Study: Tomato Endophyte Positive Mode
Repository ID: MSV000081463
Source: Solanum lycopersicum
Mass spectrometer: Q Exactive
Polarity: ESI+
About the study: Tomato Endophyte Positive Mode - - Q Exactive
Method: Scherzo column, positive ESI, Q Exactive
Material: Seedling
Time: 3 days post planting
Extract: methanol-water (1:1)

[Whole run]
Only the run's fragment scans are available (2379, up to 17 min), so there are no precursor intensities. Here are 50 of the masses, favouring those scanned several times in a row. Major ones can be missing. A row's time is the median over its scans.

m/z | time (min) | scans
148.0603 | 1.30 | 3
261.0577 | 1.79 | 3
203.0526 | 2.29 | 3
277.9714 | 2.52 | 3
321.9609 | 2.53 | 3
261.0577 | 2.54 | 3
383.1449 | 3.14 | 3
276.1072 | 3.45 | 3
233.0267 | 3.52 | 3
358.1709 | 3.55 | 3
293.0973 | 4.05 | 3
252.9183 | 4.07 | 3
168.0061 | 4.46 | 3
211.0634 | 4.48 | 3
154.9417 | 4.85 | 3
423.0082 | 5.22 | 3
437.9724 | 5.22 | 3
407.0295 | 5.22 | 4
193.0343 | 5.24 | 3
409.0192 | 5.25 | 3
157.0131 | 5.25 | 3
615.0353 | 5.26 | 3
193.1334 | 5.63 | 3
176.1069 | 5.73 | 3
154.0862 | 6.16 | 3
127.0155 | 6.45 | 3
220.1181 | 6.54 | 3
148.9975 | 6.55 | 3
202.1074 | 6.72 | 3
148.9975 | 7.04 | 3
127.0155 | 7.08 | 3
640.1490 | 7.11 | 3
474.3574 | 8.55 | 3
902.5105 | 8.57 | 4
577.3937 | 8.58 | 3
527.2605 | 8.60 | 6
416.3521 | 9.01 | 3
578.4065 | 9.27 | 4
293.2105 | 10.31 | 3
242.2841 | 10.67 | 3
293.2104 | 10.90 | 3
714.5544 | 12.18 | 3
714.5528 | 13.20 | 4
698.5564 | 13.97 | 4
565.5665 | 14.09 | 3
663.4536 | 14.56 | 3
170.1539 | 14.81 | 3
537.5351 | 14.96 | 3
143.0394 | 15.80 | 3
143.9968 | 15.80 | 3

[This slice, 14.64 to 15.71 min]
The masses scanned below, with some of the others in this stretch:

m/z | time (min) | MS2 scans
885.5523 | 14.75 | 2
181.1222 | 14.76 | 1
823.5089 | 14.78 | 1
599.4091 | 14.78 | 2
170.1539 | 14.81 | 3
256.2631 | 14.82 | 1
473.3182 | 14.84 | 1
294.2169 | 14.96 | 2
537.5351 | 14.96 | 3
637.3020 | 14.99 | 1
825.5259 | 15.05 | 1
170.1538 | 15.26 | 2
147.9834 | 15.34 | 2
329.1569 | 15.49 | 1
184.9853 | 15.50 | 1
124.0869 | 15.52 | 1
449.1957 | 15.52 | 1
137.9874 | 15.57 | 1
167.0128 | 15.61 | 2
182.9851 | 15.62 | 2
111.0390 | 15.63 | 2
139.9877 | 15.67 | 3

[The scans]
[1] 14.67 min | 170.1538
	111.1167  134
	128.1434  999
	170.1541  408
Ion C10H20NO+, likely [M+H]+ of C10H19NO; structure open.
Peak assignments: m/z 170.1541 precursor; m/z 128.1434 C8H18N+; m/z 111.1167 C8H15+

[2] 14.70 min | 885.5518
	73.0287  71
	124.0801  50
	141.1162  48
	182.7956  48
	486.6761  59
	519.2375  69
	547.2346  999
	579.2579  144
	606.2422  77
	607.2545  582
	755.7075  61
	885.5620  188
Tentatively Pheophytin-b, C=Cc1c(C)c2cc3nc(c4c5[nH]c(cc6nc(cc1[nH]2)C(C=O)=C6CC)c(C)c5C(=O)C4C(=O)OC)C(CCC(=O)OCC=C(C)CCCC(C)CCCC(C)CCCC(C)C)C3C or a related isomer (C55H72N4O6, [M+H]+). Likely class: Tetrapyrroles and derivatives.
Peak assignments: m/z 885.5620 precursor; m/z 607.2545 C35H35N4O6+; m/z 579.2579 C34H35N4O5+; m/z 547.2346 C33H31N4O4+; m/z 519.2375 C32H31N4O3+; m/z 73.0287 C3H5O2+

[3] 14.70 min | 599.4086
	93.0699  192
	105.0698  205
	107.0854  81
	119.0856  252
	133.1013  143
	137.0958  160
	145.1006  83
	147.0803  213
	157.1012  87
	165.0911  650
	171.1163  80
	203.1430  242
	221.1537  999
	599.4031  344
Ion formula probably C40H55O4+.
Peak assignments: m/z 599.4031 precursor; m/z 221.1537 C14H21O2+; m/z 203.1430 C14H19O+; m/z 171.1163 C13H15+; m/z 165.0911 C10H13O2+; m/z 157.1012 C12H13+; m/z 147.0803 C10H11O+; m/z 145.1006 C11H13+; m/z 137.0958 C9H13O+; m/z 133.1013 C10H13+; m/z 119.0856 C9H11+; m/z 107.0854 C8H11+; m/z 105.0698 C8H9+; m/z 93.0699 C7H9+

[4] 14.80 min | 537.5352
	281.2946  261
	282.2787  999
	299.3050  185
Likely N-[2-(hexadecanoylamino)ethyl]hexadecanamide, CCCCCCCCCCCCCCCC(=O)NCCNC(=O)CCCCCCCCCCCCCCC or a close isomer (C34H68N2O2, [M+H]+). Likely class: Fatty Acyls.
Peak assignments: m/z 299.3050 C18H39N2O+; m/z 282.2787 C18H36NO+; m/z 281.2946 C18H37N2+

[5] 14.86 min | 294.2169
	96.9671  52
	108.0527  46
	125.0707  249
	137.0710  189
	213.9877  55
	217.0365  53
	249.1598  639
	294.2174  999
Mass differences fit C2H7N to 249.1598. Low-mass fragments fit 137.0710 C7H9N2O+. Formula candidates: C16H28N3O2+, score 0.41. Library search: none.

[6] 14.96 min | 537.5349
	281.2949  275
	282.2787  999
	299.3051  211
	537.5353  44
Likely N-[2-(hexadecanoylamino)ethyl]hexadecanamide, CCCCCCCCCCCCCCCC(=O)NCCNC(=O)CCCCCCCCCCCCCCC or a close isomer (C34H68N2O2, [M+H]+). Likely class: Fatty Acyls.
Peak assignments: m/z 537.5353 precursor; m/z 299.3051 C18H39N2O+; m/z 282.2787 C18H36NO+; m/z 281.2949 C18H37N2+

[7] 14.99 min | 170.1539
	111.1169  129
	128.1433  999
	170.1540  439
Ion C10H20NO+, likely [M+H]+ of C10H19NO; structure open.
Peak assignments: m/z 170.1540 precursor; m/z 128.1433 C8H18N+; m/z 111.1169 C8H15+

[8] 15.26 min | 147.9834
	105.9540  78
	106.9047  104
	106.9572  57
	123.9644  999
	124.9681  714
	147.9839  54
Likely inorganic or metal-containing ion.

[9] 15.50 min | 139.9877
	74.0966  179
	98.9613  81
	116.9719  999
Likely inorganic or metal-containing ion.

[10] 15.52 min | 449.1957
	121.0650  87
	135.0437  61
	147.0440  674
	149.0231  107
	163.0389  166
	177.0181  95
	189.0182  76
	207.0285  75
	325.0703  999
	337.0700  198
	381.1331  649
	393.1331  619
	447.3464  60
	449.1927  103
Ion C27H29O6+, likely [M+H]+ of C27H28O6; structure open.
Peak assignments: m/z 449.1927 precursor; m/z 393.1331 C23H21O6+; m/z 381.1331 C22H21O6+; m/z 337.0700 C19H13O6+; m/z 325.0703 C18H13O6+; m/z 207.0285 C10H7O5+; m/z 177.0181 C9H5O4+; m/z 163.0389 C9H7O3+; m/z 149.0231 C8H5O3+; m/z 147.0440 C9H7O2+; m/z 135.0437 C8H7O2+; m/z 121.0650 C8H9O+
Candidates for C27H28O6 [M+H]+, with the chance of each: Aspulvinone O, CC(C)=CCc1cc(C=C2OC(=O)C(c3cc(CC=C(C)C)c(O)cc3O)=C2O)ccc1O (0.26); CC(C)=CCc1cc(C=C2OC(=O)C(c3cc4c(cc3O)OC(C)(C)CC4)=C2O)ccc1O (0.03); CC(C)=CCc1cc(C2=C(O)C(=Cc3cc(CC=C(C)C)c(O)cc3O)OC2=O)ccc1O (in silico) (0.03); none of these (0.68)

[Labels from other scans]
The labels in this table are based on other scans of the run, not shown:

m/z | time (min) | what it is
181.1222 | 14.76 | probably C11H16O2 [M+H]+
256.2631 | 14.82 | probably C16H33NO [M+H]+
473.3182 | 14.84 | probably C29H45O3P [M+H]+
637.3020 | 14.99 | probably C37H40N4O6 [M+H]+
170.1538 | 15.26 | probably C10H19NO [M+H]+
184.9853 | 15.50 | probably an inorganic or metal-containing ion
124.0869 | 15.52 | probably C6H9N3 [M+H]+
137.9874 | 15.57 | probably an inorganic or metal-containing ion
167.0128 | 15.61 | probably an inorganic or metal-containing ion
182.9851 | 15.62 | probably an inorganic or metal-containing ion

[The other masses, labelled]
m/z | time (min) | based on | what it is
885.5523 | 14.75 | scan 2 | tentatively Pheophytin-b or an isomer, C55H72N4O6 [M+H]+
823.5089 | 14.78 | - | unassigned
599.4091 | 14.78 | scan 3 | tentatively C40H55O4+
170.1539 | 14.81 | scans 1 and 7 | probably C10H19NO [M+H]+
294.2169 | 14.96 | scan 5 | unassigned
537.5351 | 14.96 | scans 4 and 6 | likely N-[2-(hexadecanoylamino)ethyl]hexadecanamide or an isomer, C34H68N2O2 [M+H]+, usually a lab contaminant
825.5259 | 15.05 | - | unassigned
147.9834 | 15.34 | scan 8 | probably an inorganic or metal-containing ion
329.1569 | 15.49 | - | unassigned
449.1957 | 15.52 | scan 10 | probably C27H28O6 [M+H]+
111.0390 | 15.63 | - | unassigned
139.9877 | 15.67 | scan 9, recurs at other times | probably an inorganic or metal-containing ion (perhaps background, or a peak's tail)